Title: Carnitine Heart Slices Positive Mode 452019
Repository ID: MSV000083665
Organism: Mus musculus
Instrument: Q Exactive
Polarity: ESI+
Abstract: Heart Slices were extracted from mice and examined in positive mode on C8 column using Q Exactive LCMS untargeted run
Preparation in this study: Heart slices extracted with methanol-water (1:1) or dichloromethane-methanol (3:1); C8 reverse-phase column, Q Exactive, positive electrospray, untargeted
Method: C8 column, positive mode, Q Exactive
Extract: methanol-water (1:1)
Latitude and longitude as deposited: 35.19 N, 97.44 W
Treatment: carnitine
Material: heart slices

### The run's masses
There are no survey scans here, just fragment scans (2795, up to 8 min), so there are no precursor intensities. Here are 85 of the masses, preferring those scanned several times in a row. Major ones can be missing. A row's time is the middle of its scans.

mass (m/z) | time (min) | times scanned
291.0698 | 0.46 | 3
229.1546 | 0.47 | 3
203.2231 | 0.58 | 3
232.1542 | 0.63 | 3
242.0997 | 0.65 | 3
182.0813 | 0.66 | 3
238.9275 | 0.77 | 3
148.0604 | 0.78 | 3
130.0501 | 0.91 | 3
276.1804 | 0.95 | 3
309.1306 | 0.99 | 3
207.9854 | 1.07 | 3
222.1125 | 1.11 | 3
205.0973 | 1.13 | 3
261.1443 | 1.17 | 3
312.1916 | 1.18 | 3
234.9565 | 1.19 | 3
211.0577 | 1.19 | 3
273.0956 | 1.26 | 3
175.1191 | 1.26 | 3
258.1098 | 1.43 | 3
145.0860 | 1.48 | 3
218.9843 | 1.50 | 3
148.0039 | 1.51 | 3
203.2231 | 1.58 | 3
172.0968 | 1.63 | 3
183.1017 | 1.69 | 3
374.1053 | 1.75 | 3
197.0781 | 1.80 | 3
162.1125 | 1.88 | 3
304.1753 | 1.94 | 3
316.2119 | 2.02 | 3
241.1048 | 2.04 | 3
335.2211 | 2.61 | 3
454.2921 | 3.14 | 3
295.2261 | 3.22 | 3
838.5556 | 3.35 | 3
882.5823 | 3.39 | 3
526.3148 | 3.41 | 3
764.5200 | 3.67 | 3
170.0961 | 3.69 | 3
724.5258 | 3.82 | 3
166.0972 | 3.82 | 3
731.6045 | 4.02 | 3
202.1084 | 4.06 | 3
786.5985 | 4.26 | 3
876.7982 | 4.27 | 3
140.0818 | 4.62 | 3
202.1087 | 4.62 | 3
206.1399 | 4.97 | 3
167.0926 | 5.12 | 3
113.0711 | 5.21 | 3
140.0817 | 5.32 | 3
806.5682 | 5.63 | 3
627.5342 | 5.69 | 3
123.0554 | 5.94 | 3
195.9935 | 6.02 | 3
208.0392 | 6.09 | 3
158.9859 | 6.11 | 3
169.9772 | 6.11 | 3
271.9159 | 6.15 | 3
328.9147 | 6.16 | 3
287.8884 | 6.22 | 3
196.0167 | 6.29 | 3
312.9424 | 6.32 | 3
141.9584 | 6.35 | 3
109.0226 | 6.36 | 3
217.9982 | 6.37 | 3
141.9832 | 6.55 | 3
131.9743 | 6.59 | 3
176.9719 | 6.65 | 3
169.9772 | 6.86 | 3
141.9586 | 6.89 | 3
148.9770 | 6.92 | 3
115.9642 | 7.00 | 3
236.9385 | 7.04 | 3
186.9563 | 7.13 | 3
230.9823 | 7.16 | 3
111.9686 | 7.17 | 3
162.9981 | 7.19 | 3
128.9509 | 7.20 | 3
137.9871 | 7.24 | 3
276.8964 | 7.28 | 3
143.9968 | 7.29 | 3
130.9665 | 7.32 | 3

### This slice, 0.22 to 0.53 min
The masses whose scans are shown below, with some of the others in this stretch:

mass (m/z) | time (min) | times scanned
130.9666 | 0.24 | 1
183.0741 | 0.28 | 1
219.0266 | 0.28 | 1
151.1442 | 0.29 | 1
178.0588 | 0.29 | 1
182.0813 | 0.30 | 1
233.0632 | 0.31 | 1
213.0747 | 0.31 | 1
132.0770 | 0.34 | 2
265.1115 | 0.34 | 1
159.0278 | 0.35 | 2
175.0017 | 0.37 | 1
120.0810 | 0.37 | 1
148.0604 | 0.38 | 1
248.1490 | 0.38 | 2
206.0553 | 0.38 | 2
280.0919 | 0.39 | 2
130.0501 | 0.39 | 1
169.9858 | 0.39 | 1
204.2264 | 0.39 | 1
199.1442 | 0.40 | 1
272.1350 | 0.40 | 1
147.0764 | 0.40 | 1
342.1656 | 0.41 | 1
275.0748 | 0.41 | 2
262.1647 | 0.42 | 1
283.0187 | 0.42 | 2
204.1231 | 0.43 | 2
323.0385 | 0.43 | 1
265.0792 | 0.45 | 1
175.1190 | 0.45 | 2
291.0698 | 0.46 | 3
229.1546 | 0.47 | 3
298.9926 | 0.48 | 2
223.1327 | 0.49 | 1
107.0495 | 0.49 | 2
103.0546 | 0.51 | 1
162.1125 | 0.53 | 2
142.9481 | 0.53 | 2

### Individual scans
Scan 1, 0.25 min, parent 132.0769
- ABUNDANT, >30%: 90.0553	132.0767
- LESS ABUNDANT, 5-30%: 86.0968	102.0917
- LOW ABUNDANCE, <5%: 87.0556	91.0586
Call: [M+H]+ of C4H9N3O2, probably Creatine, CN(CC(=O)O)C(=N)N. (p = 0.88). Class: Carboxylic acids and derivatives.
Fragment ions:
  87.0556 = C3H7N2O+ (loss of CH3NO)
  90.0553 = C3H8NO2+ (loss of CH2N2)
  132.0767 = C4H10N3O2+ precursor
Structure candidates for C4H9N3O2 [M+H]+, most likely first:
  Creatine, CN(CC(=O)O)C(=N)N 88%
  something else 12%

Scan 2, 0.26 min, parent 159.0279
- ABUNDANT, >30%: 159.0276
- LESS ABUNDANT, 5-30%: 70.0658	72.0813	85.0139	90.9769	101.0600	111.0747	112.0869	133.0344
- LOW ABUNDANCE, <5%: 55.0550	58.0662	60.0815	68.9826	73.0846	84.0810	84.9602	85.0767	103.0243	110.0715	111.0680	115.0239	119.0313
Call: Low-mass fragments fit 55.0550 C4H7+.

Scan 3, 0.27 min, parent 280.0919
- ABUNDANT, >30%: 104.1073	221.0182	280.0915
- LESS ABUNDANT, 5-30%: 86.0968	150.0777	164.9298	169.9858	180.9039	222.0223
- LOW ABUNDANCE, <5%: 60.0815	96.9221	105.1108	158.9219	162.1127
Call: Level 3: C8H20NO6P | [M+Na]+ | Glycero-3-phosphocholine or isomer | C(COP(=O)([O-])OCC(O)CO)[N+](C)(C)C. Compound class: Glycerophospholipids.
Fragment ions:
  60.0815 = C3H10N+
  86.0968 = C5H12N+
  104.1073 = C5H14NO+
  221.0182 = C5H11NaO6P+ (loss of C3H9N)
  280.0915 = C8H20NNaO6P+ precursor

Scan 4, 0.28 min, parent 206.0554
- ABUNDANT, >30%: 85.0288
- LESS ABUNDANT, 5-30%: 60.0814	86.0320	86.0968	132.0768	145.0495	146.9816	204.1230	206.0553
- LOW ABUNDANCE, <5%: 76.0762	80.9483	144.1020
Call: Composition C5H14NNaO4P+; not identified further. Another ion of the same compound would help confirm this.

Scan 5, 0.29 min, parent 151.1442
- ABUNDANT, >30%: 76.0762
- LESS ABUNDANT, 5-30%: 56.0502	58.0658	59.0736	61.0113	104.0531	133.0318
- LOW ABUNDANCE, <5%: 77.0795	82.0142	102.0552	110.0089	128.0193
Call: Composition C6H19N2O2+; not identified further. (p = 0.96).
Fragment ions:
  56.0502 = C3H6N+
  58.0658 = C3H8N+
  76.0762 = C3H10NO+ (loss of C3H9NO)

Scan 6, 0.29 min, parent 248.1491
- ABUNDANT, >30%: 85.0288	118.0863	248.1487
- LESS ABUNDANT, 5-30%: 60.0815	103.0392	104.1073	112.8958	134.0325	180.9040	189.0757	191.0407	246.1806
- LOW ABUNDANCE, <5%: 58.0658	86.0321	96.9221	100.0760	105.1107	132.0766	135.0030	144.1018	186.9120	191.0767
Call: Lipid: CAR 4:0;O (C11H21NO5, [M+H]+). The places of the oxygens and of any double bond are not determined.
Fragment ions:
  60.0815 = C3H10N+
  85.0288 = C4H5O2+
  100.0760 = C5H10NO+
  103.0392 = C4H7O3+
  104.1073 = C5H14NO+
  118.0863 = C5H12NO2+
  189.0757 = C8H13O5+ (loss of C3H9N)
  248.1487 = C11H22NO5+ precursor

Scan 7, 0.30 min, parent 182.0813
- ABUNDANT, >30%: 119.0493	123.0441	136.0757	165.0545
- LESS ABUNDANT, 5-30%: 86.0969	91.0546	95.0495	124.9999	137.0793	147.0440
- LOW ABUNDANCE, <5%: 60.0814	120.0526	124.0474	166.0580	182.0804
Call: Composition C9H12NO3+; not identified further. (p = 1.00). Class: Carboxylic acids and derivatives.
Fragment ions:
  91.0546 = C7H7+ (loss of C2H5NO3)
  95.0495 = C6H7O+ (loss of C3H5NO2)
  119.0493 = C8H7O+ (loss of CH5NO2)
  123.0441 = C7H7O2+ (loss of C2H5NO)
  136.0757 = C8H10NO+ (loss of CH2O2)
  147.0440 = C9H7O2+ (loss of H2O + NH3)
  165.0545 = C9H9O3+ (loss of NH3)
  182.0804 = C9H12NO3+ precursor

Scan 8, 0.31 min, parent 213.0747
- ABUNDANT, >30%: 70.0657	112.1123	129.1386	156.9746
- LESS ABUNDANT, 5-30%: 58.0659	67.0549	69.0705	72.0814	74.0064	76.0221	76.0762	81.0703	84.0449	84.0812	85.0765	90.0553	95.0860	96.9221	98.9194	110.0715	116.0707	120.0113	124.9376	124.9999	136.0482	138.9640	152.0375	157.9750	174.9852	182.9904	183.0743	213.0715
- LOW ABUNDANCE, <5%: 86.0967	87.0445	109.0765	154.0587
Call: [M+K]+ of C6H14N4O2; best candidate, uncertain: Arginine, NC(N)=NCCCC(N)C(=O)O. (p = 0.64). Class: Carboxylic acids and derivatives. Another ion of the same compound would help confirm this.
Fragment ions:
  58.0659 = C3H8N+
  70.0657 = C4H8N+
  72.0814 = C4H10N+
  76.0762 = C3H10NO+
  84.0449 = C4H6NO+
  84.0812 = C5H10N+
  85.0765 = C4H9N2+
  86.0967 = C5H12N+
  87.0445 = C4H7O2+
  90.0553 = C3H8NO2+
  109.0765 = C6H9N2+
  110.0715 = C5H8N3+
  116.0707 = C5H10NO2+ (loss of CH4KN3)
  124.9999 = C4H6KO2+ (loss of C2H8N4)

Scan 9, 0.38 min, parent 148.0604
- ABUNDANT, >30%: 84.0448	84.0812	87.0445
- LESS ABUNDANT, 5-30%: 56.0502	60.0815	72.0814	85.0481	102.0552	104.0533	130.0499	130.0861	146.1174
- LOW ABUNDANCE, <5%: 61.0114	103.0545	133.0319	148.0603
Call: [M+H]+ of C5H9NO4. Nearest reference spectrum glutamic acid, NC(CCC(=O)O)C(=O)O; the fit is partial, so an isomer is as likely. Belongs to Organic acids and derivatives / Carboxylic acids and derivatives.
Fragment ions:
  56.0502 = C3H6N+ (loss of C2H4O4)
  84.0448 = C4H6NO+ (loss of CH2O2 + H2O)
  102.0552 = C4H8NO2+ (loss of CH2O2)
  130.0499 = C5H8NO3+ (loss of H2O)
  148.0603 = C5H10NO4+ precursor

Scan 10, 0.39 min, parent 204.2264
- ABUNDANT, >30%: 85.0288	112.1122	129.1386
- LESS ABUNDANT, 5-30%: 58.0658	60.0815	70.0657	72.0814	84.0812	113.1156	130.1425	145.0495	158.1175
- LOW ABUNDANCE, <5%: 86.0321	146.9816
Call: Composition C10H27N4+; not identified further. What was isolated is the M+1 isotope of that ion.

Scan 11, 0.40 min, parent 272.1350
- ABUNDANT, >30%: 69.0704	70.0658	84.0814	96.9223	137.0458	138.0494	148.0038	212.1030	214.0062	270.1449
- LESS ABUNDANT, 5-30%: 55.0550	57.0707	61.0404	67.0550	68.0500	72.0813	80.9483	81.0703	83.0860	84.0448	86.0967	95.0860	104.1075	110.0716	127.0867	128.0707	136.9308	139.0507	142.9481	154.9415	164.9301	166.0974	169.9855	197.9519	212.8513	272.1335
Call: Low-mass fragments fit 166.0974 C8H12N3O+, 139.0507 C6H7N2O2+, 110.0716 C5H8N3+, 104.1075 C5H14NO+, 72.0813 C4H10N+, 70.0658 C4H8N+, 69.0704 C5H9+, 68.0500 C4H6N+, 67.0550 C5H7+, 57.0707 C4H9+, 55.0550 C4H7+. Possible markers: 110.0716 (histidine immonium), 104.1075 (choline), 70.0658 (proline immonium).

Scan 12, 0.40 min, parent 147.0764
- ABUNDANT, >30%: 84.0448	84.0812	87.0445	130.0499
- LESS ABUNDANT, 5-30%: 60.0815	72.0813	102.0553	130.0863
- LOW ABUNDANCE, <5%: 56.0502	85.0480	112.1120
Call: [M+H]+ of C5H10N2O3, probably Glutamine, NC(=O)CCC(N)C(=O)O. (p = 0.78). Class: Carboxylic acids and derivatives. A better scan would help confirm this.
Fragment ions:
  56.0502 = C3H6N+ (loss of C2H5NO3)
  60.0815 = C3H10N+ (loss of C2HNO3)
  72.0813 = C4H10N+ (loss of CHNO3)
  84.0448 = C4H6NO+ (loss of CH5NO2)
  87.0445 = C4H7O2+ (loss of CH4N2O)
  102.0553 = C4H8NO2+ (loss of CH3NO)
  130.0499 = C5H8NO3+ (loss of NH3)
Structure candidates for C5H10N2O3 [M+H]+, most likely first:
  Glutamine, NC(=O)CCC(N)C(=O)O 78%
  something else 22%

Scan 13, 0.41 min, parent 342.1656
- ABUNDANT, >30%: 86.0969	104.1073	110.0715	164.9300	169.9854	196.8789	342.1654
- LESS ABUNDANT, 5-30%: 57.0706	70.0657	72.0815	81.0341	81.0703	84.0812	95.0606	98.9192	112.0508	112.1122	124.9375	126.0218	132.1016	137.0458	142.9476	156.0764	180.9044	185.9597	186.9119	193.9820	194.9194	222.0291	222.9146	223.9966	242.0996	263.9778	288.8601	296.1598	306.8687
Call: Low-mass fragments fit 156.0764 C6H10N3O2+, 112.1122 C7H14N+, 112.0508 C4H6N3O+, 110.0715 C5H8N3+, 104.1073 C5H14NO+, 95.0606 C5H7N2+, 86.0969 C5H12N+, 84.0812 C5H10N+, 81.0703 C6H9+, 81.0341 C5H5O+, 72.0815 C4H10N+, 70.0657 C4H8N+, 57.0706 C4H9+. Possible markers: 110.0715 (histidine immonium), 104.1073 (choline), 86.0969 (leucine or isoleucine immonium).

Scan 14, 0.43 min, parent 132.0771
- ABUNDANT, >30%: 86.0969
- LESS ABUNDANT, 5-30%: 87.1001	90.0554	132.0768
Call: Composition C4H10N3O2+; not identified further. Much of the strong signal is not assigned to this ion.

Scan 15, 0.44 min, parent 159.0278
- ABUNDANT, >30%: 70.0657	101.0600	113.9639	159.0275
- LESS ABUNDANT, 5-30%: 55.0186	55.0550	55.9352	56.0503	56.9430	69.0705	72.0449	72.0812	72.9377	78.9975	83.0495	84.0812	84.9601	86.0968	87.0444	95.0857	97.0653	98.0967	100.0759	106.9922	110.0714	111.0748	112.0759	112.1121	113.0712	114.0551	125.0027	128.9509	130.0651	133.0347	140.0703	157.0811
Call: Low-mass fragments fit 87.0444 C4H7O2+, 83.0495 C5H7O+, 55.0550 C4H7+, 55.0186 C3H3O+.

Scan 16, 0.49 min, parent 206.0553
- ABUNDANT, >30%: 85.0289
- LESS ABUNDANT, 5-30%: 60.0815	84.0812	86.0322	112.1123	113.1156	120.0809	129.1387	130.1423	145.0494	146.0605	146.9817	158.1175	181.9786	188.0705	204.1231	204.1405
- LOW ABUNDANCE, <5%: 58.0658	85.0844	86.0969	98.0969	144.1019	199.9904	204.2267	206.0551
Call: Composition C5H14NNaO4P+; not identified further. Another ion of the same compound would help confirm this.

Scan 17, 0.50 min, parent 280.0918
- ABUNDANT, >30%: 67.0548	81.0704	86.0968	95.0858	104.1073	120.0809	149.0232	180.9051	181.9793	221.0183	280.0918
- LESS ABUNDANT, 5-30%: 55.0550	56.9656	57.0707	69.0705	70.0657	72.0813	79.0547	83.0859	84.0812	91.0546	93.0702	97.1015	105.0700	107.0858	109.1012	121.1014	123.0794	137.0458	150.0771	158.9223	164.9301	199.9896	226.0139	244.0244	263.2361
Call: [M+Na]+ of C8H20NO6P, probably Glycero-3-phosphocholine, C[N+](C)(C)CCOP(=O)([O-])OCC(O)CO. A better scan would help confirm this. (p = 0.76).
Fragment ions:
  55.0550 = C4H7+
  57.0707 = C4H9+
  67.0548 = C5H7+
  69.0705 = C5H9+
  70.0657 = C4H8N+
  72.0813 = C4H10N+
  79.0547 = C6H7+
  81.0704 = C6H9+
  83.0859 = C6H11+
  84.0812 = C5H10N+
  86.0968 = C5H12N+
  91.0546 = C7H7+
  93.0702 = C7H9+
  95.0858 = C7H11+
  97.1015 = C7H13+
  104.1073 = C5H14NO+ choline
  105.0700 = C8H9+
  107.0858 = C8H11+
  109.1012 = C8H13+
  120.0809 = C8H10N+
  221.0183 = C5H11NaO6P+ (piece *CCOP(=O)([O-])OCC(O)CO)
  280.0918 = C8H20NNaO6P+ precursor
Structure candidates for C8H20NO6P [M+Na]+, most likely first:
  Glycero-3-phosphocholine, C[N+](C)(C)CCOP(=O)([O-])OCC(O)CO 76%
  beta-glycerylphosphocholine, C[N+](C)(C)CCOP(=O)([O-])OC(CO)CO 12%
  something else 12%

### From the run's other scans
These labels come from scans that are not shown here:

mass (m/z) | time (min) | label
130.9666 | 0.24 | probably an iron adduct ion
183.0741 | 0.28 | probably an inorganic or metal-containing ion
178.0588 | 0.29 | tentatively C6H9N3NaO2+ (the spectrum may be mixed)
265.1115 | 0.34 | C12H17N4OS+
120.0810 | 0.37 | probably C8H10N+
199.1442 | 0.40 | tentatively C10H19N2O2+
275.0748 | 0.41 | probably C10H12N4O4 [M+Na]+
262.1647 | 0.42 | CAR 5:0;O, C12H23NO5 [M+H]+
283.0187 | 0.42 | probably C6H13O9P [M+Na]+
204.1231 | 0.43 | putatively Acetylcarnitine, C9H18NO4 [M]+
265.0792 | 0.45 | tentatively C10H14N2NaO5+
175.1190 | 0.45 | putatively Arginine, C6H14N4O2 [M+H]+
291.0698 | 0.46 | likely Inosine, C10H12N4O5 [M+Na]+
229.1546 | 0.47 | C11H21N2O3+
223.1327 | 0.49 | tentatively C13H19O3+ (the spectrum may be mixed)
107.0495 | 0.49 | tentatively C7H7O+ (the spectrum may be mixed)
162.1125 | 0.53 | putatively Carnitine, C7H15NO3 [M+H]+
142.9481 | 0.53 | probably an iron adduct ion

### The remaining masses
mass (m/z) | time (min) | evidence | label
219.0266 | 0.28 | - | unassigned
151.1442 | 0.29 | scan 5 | C6H19N2O2+
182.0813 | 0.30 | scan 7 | C9H12NO3+
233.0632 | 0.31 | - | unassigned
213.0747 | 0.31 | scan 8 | tentatively Arginine, C6H14N4O2 [M+K]+
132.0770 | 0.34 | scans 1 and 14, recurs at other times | likely Creatine, C4H9N3O2 [M+H]+ (perhaps background, or a peak's tail)
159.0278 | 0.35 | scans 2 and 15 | unassigned
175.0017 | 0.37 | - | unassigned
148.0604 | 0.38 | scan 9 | tentatively glutamic acid or an isomer, C5H9NO4 [M+H]+
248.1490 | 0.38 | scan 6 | CAR 4:0;O, C11H21NO5 [M+H]+
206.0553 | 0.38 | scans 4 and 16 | probably C5H14NNaO4P+
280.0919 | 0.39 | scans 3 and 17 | likely Glycero-3-phosphocholine, C8H20NO6P [M+Na]+
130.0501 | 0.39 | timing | probably [M+H-NH3]+ of the molecule that gives 147.0764 (likely Glutamine)
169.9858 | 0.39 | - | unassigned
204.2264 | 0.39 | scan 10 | perhaps an isotope peak of C10H27N4+
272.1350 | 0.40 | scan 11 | unassigned
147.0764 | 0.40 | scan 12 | likely Glutamine, C5H10N2O3 [M+H]+
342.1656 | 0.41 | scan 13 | unassigned
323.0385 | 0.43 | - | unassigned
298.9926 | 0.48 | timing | probably [M+K]+ of the molecule that gives 283.0187 (C6H13O9P)
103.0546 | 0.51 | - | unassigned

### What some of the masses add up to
- At 0.40 min, 2 masses probably come from one molecule, likely Glutamine (C5H10N2O3): 147.0764 [M+H]+ and 130.0501 [M+H-NH3]+.
- At 0.42 min, 2 masses probably come from one molecule, C6H13O9P: 283.0187 [M+Na]+ and 298.9926 [M+K]+.